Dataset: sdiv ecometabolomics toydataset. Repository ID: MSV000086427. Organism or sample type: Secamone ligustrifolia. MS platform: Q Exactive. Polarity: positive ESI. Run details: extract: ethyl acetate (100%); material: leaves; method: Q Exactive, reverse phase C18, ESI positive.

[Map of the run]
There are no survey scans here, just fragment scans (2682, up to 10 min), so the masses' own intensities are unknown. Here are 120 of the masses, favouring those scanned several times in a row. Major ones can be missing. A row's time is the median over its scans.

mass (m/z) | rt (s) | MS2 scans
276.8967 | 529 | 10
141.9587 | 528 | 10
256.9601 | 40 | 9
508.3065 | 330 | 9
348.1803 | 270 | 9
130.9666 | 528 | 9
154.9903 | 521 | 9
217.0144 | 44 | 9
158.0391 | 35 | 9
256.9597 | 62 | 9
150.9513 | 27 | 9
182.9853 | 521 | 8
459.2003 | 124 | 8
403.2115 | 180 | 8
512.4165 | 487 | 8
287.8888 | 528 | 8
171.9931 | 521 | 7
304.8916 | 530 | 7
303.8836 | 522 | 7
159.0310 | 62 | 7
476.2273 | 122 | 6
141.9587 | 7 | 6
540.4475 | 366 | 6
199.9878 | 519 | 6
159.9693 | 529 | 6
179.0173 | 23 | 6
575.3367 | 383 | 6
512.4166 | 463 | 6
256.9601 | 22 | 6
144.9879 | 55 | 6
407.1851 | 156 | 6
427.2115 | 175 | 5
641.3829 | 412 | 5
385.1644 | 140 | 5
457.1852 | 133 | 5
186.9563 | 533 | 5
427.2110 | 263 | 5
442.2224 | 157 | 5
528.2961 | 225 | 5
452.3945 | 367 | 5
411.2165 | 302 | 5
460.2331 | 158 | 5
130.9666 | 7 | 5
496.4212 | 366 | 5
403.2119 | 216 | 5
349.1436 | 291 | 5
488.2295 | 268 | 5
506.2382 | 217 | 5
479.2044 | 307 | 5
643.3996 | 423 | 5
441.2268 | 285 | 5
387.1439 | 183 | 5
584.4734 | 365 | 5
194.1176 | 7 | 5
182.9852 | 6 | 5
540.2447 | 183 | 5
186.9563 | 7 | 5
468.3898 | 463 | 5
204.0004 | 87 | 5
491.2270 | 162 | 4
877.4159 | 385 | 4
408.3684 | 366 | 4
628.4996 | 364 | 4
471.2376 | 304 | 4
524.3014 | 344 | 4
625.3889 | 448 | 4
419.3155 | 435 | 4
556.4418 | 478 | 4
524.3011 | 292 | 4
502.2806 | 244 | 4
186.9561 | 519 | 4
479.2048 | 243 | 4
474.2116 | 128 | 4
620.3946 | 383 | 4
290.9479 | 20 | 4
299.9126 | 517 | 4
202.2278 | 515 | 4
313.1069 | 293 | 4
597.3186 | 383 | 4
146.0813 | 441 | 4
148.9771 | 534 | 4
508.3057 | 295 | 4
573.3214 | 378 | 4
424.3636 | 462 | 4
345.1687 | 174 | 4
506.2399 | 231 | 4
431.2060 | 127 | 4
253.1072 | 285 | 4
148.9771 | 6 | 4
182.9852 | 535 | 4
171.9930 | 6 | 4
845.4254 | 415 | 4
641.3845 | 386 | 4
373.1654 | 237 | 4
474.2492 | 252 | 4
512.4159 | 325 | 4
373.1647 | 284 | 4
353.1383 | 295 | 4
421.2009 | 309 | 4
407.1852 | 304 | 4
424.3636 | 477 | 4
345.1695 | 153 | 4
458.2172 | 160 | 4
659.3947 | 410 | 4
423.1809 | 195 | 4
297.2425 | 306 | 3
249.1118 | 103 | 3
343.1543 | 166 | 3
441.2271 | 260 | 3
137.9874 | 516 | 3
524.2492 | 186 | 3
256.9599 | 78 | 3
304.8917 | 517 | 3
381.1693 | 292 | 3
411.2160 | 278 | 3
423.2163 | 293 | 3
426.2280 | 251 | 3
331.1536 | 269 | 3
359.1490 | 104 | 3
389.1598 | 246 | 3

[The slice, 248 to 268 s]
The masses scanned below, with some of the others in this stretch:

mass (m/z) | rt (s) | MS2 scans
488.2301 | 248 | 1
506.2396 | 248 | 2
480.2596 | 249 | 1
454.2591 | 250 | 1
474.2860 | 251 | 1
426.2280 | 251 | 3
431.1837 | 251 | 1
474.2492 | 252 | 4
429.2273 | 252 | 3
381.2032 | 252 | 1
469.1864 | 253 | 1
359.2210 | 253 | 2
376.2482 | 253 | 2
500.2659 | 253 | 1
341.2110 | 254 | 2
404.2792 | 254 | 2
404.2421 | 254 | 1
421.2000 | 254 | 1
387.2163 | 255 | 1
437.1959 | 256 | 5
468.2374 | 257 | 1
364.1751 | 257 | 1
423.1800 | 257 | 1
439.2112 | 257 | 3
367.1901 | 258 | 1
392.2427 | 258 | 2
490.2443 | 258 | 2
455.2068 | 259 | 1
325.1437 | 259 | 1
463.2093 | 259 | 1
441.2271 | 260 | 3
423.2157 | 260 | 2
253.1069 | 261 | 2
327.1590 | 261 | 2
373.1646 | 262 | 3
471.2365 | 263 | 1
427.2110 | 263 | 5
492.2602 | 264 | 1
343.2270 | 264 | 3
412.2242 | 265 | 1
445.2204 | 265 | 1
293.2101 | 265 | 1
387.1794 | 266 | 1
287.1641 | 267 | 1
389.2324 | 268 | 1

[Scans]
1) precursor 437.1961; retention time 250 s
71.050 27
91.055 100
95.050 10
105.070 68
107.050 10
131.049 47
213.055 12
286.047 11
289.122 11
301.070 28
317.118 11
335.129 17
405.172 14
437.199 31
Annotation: Ion formula probably C26H29O6+. Confidence 0.84.
Peak assignments: 71.050 C4H7O+ | 91.055 C7H7+ | 95.050 C6H7O+ | 105.070 C8H9+ | 107.050 C7H7O+ | 131.049 C9H7O+ | 213.055 C13H9O3+ | 317.118 C21H17O3+ | 335.129 C21H19O4+ | 405.172 C25H25O5+ (CH4O lost) | 437.199 C26H29O6+ precursor

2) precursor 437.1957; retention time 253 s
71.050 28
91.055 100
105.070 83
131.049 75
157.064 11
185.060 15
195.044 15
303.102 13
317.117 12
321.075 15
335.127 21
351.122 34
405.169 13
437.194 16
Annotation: Ion formula probably C26H29O6+. Confidence 0.84.
Peak assignments: 71.050 C4H7O+ | 91.055 C7H7+ | 105.070 C8H9+ | 131.049 C9H7O+ | 185.060 C12H9O2+ | 195.044 C13H7O2+ | 303.102 C20H15O3+ | 437.194 C26H29O6+ precursor

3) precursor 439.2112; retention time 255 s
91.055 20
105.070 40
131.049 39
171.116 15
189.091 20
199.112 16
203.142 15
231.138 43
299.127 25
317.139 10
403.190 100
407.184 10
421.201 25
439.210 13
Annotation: Ion formula probably C26H31O6+.

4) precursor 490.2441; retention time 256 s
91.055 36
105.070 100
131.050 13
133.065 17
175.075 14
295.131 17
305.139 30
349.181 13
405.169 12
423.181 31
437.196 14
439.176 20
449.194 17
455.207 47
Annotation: Ion formula probably C26H36NO8+. Confidence 0.62.
Chance of each structure for C26H32O8 [M+NH4]+: 9% Bryophyllin A, CC12OC3CC(O1)C1(C=O)C4C(O)CC5(C)C(c6ccc(=O)oc6)CCC5(O)C4CCC1(C3)O2 | 6% deoxylimonoic acid, CC1=C2CC(=O)OC(c3ccoc3)C2(C)CCC1C12COC(=O)CC1OC(C)(C)C2CC(=O)O | 85% something else
Peak assignments: 91.055 C7H7+ | 105.070 C8H9+ | 131.050 C9H7O+ | 133.065 C9H9O+ | 175.075 C11H11O2+ | 305.139 C17H21O5+ | 349.181 C23H25O3+ | 423.181 C25H27O6+ | 437.196 C26H29O6+ (2 H2O + NH3 lost) | 455.207 C26H31O7+ (H2O + NH3 lost)

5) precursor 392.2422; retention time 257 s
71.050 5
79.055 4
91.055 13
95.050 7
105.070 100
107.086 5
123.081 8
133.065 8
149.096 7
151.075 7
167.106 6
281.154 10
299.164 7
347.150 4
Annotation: Likely formula C22H30O5 ([M+NH4]+, ion C22H34NO5+). Confidence 0.99.
Peak assignments: 71.050 C4H7O+ | 91.055 C7H7+ | 95.050 C6H7O+ | 105.070 C8H9+ | 107.086 C8H11+ | 123.081 C8H11O+ | 133.065 C9H9O+ | 149.096 C10H13O+ | 151.075 C9H11O2+ | 299.164 C19H23O3+

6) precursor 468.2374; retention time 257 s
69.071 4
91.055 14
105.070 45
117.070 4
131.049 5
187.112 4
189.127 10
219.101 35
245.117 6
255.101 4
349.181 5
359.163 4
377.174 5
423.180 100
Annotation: Ion formula probably C27H34NO6+. This ion alone may not settle the call.

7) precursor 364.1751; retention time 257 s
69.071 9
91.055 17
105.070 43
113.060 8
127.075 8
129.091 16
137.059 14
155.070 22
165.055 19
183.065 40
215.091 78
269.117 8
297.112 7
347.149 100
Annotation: Likely formula C19H22O6 ([M+NH4]+, ion C19H26NO6+). Confidence 0.98.
Peak assignments: 69.071 C5H9+ | 91.055 C7H7+ | 105.070 C8H9+ | 113.060 C6H9O2+ | 127.075 C7H11O2+ | 129.091 C7H13O2+ | 137.059 C8H9O2+ | 155.070 C8H11O3+ | 165.055 C9H9O3+ | 183.065 C9H11O4+ | 215.091 C10H15O5+

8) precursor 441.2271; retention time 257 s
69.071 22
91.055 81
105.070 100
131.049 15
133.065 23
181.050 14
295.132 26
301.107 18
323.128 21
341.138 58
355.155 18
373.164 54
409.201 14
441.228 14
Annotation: Ion formula probably C26H33O6+. Confidence 0.62.
Peak assignments: 69.071 C5H9+ | 91.055 C7H7+ | 105.070 C8H9+ | 131.049 C9H7O+ | 133.065 C9H9O+ | 181.050 C9H9O4+ | 323.128 C20H19O4+ | 355.155 C21H23O5+ (C5H10O lost) | 441.228 C26H33O6+ precursor

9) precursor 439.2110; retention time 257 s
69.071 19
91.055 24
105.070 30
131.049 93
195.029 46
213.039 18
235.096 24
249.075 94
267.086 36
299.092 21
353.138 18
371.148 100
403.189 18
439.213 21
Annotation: Ion formula C26H31O6+; adduct and structure open. A better scan would help confirm this.

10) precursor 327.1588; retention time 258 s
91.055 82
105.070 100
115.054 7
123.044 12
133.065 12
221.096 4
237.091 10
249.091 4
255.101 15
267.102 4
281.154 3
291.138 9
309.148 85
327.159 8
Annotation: Likely formula C20H22O4 ([M+H]+, ion C20H23O4+). Confidence 0.97.
Chance of each structure for C20H22O4 [M+H]+: 8% CC1(C)Oc2ccc(C(=O)CCc3ccccc3)c(O)c2CC1O (in silico) | 6% CC(C)(O)C1Cc2c(ccc(C(=O)CCc3ccccc3)c2O)O1 | 86% something else
Peak assignments: 91.055 C7H7+ | 105.070 C8H9+ | 115.054 C9H7+ | 123.044 C7H7O2+ | 133.065 C9H9O+ | 237.091 C16H13O2+ (C4H10O2 lost) | 249.091 C17H13O2+ | 327.159 C20H23O4+ precursor

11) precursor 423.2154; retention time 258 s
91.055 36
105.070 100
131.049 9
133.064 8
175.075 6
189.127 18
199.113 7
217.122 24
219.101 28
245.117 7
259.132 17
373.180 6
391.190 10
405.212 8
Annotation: Ion formula probably C26H31O5+. Confidence 0.82.
Peak assignments: 91.055 C7H7+ | 105.070 C8H9+ | 131.049 C9H7O+ | 133.064 C9H9O+ | 175.075 C11H11O2+ | 189.127 C13H17O+ | 199.113 C14H15O+

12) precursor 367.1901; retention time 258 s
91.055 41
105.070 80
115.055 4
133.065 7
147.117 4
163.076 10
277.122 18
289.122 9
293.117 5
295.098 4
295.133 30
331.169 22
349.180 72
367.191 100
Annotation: Ion formula C23H27O4+; adduct and structure open. Confidence 0.94.
Peak assignments: 91.055 C7H7+ | 105.070 C8H9+ | 115.055 C9H7+ | 133.065 C9H9O+ | 147.117 C11H15+ | 163.076 C10H11O2+ | 277.122 C19H17O2+ (C4H10O2 lost) | 289.122 C20H17O2+ | 295.098 C18H15O4+ (C5H12 lost) | 331.169 C23H23O2+ (2 H2O lost) | 349.180 C23H25O3+ (H2O lost) | 367.191 C23H27O4+ precursor

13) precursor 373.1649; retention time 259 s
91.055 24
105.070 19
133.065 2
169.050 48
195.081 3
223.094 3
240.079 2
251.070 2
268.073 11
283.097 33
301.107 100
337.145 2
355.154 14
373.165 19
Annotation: Ion formula C21H25O6+; adduct and structure open. Confidence 1.00. Class: Linear 1,3-diarylpropanoids.
Peak assignments: 91.055 C7H7+ | 105.070 C8H9+ | 169.050 C8H9O4+ | 283.097 C17H15O4+ (C4H10O2 lost) | 301.107 C17H17O5+ (C4H8O lost) | 355.154 C21H23O5+ (H2O lost) | 373.165 C21H25O6+ precursor

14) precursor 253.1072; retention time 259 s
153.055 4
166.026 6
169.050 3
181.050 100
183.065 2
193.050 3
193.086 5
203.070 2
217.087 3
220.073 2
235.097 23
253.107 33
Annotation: Ion formula C13H17O5+; adduct and structure open. Confidence 0.99.
Peak assignments: 181.050 C9H9O4+ (C4H8O lost) | 193.086 C11H13O3+ (C2H4O2 lost) | 235.097 C13H15O4+ (H2O lost) | 253.107 C13H17O5+ precursor

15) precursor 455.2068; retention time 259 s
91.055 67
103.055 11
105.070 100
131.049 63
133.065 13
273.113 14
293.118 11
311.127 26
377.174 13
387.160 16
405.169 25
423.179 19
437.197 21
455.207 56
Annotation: Ion formula C26H31O7+; adduct and structure open. Confidence 0.99.
Peak assignments: 91.055 C7H7+ | 103.055 C8H7+ | 105.070 C8H9+ | 131.049 C9H7O+ | 133.065 C9H9O+ | 273.113 C16H17O4+ | 293.118 C19H17O3+ | 387.160 C25H23O4+ | 437.197 C26H29O6+ (H2O lost) | 455.207 C26H31O7+ precursor

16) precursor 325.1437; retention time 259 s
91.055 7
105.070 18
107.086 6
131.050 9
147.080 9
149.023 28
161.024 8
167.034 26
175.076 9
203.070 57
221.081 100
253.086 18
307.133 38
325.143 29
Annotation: Ion formula C20H21O4+; adduct and structure open. Confidence 1.00.
Peak assignments: 91.055 C7H7+ | 105.070 C8H9+ | 107.086 C8H11+ | 131.050 C9H7O+ | 147.080 C10H11O+ | 149.023 C8H5O3+ | 161.024 C9H5O3+ | 167.034 C8H7O4+ | 175.076 C11H11O2+ | 203.070 C12H11O3+ | 221.081 C12H13O4+ | 253.086 C16H13O3+ (C4H8O lost) | 307.133 C20H19O3+ (H2O lost) | 325.143 C20H21O4+ precursor

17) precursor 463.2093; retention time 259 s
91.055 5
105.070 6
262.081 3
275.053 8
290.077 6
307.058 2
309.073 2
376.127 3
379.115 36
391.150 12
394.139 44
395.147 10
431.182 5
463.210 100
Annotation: Likely formula C26H32O6 ([M+Na]+, ion C26H32NaO6+).

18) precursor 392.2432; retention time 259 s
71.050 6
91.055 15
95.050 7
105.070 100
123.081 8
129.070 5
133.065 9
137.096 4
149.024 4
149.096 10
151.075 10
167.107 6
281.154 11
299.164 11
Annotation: Ion formula C22H34NO5+; adduct and structure open. Confidence 0.99.
Peak assignments: 71.050 C4H7O+ | 91.055 C7H7+ | 95.050 C6H7O+ | 105.070 C8H9+ | 123.081 C8H11O+ | 129.070 C10H9+ | 133.065 C9H9O+ | 149.096 C10H13O+ | 151.075 C9H11O2+ | 167.107 C10H15O2+ | 281.154 C19H21O2+ | 299.164 C19H23O3+

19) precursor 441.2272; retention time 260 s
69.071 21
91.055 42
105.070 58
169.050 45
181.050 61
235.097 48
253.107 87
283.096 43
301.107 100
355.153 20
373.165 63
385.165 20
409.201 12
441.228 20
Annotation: Elutes with scan 17, and the two masses fit one molecule, C26H32O6, as [M+Na]+ there and [M+H]+ here. That would make the ion C26H33O6+.
Peak assignments: 69.071 C5H9+ | 91.055 C7H7+ | 105.070 C8H9+ | 169.050 C8H9O4+ | 181.050 C9H9O4+ | 235.097 C13H15O4+ | 253.107 C13H17O5+ | 301.107 C17H17O5+ | 373.165 C21H25O6+ (C5H8 lost) | 385.165 C22H25O6+ (C4H8 lost) | 409.201 C25H29O5+ (CH4O lost) | 441.228 C26H33O6+ precursor

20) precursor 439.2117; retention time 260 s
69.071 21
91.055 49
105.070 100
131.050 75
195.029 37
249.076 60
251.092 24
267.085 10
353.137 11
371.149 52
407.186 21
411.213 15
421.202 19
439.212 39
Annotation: Likely formula C26H30O6 ([M+H]+, ion C26H31O6+). Confidence 0.72.
Peak assignments: 69.071 C5H9+ | 91.055 C7H7+ | 105.070 C8H9+ | 131.050 C9H7O+ | 249.076 C13H13O5+ | 251.092 C13H15O5+ | 371.149 C21H23O6+ (C5H8 lost) | 407.186 C25H27O5+ (CH4O lost) | 421.202 C26H29O5+ (H2O lost) | 439.212 C26H31O6+ precursor

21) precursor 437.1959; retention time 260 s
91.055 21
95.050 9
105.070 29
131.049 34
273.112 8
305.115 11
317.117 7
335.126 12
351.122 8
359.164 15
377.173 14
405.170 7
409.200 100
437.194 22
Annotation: Ion formula probably C26H29O6+. A better scan would help confirm this.

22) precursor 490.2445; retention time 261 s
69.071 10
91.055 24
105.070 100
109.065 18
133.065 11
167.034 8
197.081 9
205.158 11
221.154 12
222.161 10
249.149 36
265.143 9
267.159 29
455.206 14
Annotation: Small ions: 109.065 C7H9O+, 105.070 C8H9+, 91.055 C7H7+, 69.071 C5H9+.

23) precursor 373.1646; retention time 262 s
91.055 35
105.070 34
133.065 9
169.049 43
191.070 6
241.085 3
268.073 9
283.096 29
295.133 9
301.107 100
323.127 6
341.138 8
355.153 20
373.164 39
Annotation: Ion formula probably C21H25O6+. This spectrum alone may not be enough to confirm it.

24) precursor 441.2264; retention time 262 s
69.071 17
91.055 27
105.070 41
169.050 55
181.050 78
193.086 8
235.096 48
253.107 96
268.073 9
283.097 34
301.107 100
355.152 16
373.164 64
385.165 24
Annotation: Comes out with scan 17, and together they fit one molecule, C26H32O6, as [M+Na]+ there and [M+H]+ here. That would make the ion C26H33O6+.
Peak assignments: 69.071 C5H9+ | 91.055 C7H7+ | 105.070 C8H9+ | 169.050 C8H9O4+ | 181.050 C9H9O4+ | 193.086 C11H13O3+ | 253.107 C13H17O5+ | 283.097 C17H15O4+ | 301.107 C17H17O5+ | 385.165 C22H25O6+ (C4H8 lost)

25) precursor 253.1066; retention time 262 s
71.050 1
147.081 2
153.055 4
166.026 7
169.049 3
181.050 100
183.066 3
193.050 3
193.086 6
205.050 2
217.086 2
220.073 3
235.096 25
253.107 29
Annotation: Ion formula C13H17O5+; adduct and structure open. Confidence 0.99.
Peak assignments: 153.055 C8H9O3+ | 181.050 C9H9O4+ (C4H8O lost) | 193.086 C11H13O3+ (C2H4O2 lost) | 235.096 C13H15O4+ (H2O lost) | 253.107 C13H17O5+ precursor

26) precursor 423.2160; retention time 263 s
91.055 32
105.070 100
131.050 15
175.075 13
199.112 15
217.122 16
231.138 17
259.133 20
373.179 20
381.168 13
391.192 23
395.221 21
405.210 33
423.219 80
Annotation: Ion formula probably C26H31O5+. Confidence 0.82.
Peak assignments: 91.055 C7H7+ | 105.070 C8H9+ | 131.050 C9H7O+ | 175.075 C11H11O2+ | 199.112 C14H15O+ | 231.138 C15H19O2+ | 391.192 C25H27O4+ (CH4O lost) | 423.219 C26H31O5+ precursor

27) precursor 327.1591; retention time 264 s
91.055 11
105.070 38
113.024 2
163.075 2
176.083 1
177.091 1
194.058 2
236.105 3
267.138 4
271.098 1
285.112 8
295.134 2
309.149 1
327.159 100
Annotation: Ion formula C20H23O4+; adduct and structure open. Confidence 0.99.
Peak assignments: 91.055 C7H7+ | 105.070 C8H9+ | 113.024 C5H5O3+ | 163.075 C10H11O2+ | 267.138 C18H19O2+ (C2H4O2 lost) | 285.112 C17H17O4+ (C3H6 lost) | 295.134 C19H19O3+ (CH4O lost) | 327.159 C20H23O4+ precursor

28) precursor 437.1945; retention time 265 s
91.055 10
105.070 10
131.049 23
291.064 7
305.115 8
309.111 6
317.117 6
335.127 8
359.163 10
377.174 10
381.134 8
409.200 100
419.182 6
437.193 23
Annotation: Ion formula probably C26H29O6+. A better scan would help confirm this.

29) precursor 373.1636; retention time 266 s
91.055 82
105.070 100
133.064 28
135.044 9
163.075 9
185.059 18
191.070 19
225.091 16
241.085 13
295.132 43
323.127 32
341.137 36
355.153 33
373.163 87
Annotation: Small ions: 105.070 C8H9+, 91.055 C7H7+.

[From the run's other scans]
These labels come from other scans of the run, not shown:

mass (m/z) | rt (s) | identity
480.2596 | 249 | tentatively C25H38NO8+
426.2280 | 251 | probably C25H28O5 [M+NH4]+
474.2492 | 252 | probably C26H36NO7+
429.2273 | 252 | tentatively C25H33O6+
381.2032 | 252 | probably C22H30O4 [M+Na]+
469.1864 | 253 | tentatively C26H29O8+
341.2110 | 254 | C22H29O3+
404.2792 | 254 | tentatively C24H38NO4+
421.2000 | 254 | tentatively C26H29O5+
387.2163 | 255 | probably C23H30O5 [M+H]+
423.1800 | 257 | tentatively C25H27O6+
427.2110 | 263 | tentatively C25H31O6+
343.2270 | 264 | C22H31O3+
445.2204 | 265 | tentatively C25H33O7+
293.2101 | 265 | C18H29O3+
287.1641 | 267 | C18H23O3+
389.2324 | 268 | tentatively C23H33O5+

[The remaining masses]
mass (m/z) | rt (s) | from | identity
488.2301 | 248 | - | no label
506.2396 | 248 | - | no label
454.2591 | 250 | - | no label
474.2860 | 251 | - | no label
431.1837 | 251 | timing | probably [M+Na]+ of the molecule that gives 426.2280 (C25H28O5)
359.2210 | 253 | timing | probably [M+H]+ of the molecule that gives 381.2032 (C22H30O4)
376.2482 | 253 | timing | probably [M+NH4]+ of the molecule that gives 381.2032 (C22H30O4)
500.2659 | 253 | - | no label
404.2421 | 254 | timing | probably [M+NH4]+ of the molecule that gives 387.2163 (C23H30O5)
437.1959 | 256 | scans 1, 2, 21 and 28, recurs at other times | tentatively C26H29O6+ (perhaps background, or a peak's tail)
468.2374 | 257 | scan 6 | tentatively C27H34NO6+
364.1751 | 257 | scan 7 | probably C19H22O6 [M+NH4]+
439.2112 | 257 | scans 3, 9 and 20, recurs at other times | probably C26H30O6 [M+H]+ (perhaps background, or a peak's tail)
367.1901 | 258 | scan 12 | C23H27O4+
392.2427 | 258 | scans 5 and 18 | probably C22H30O5 [M+NH4]+
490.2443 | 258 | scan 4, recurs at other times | tentatively C26H36NO8+ (perhaps background, or a peak's tail)
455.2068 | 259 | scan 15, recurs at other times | C26H31O7+ (perhaps background, or a peak's tail)
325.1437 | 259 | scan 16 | C20H21O4+
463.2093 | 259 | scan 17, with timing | probably [M+Na]+ of the molecule that gives 441.2271 (C26H32O6)
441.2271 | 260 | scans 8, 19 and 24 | probably C26H32O6 [M+H]+
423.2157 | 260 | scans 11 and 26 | tentatively C26H31O5+
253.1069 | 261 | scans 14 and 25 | C13H17O5+
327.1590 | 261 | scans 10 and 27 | probably C20H22O4 [M+H]+
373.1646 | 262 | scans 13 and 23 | C21H25O6+
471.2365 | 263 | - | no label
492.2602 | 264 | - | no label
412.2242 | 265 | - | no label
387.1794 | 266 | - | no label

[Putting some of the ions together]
- At 251 s, 2 masses probably come from one molecule, C25H28O5: 426.2280 [M+NH4]+ and 431.1837 [M+Na]+.
- At 252 s, 3 masses probably come from one molecule, C22H30O4: 381.2032 [M+Na]+, 359.2210 [M+H]+ and 376.2482 [M+NH4]+.
- At 255 s, 2 masses probably come from one molecule, C23H30O5: 387.2163 [M+H]+ and 404.2421 [M+NH4]+.
- At 260 s, 2 masses probably come from one molecule, C26H32O6: 441.2271 [M+H]+ and 463.2093 [M+Na]+.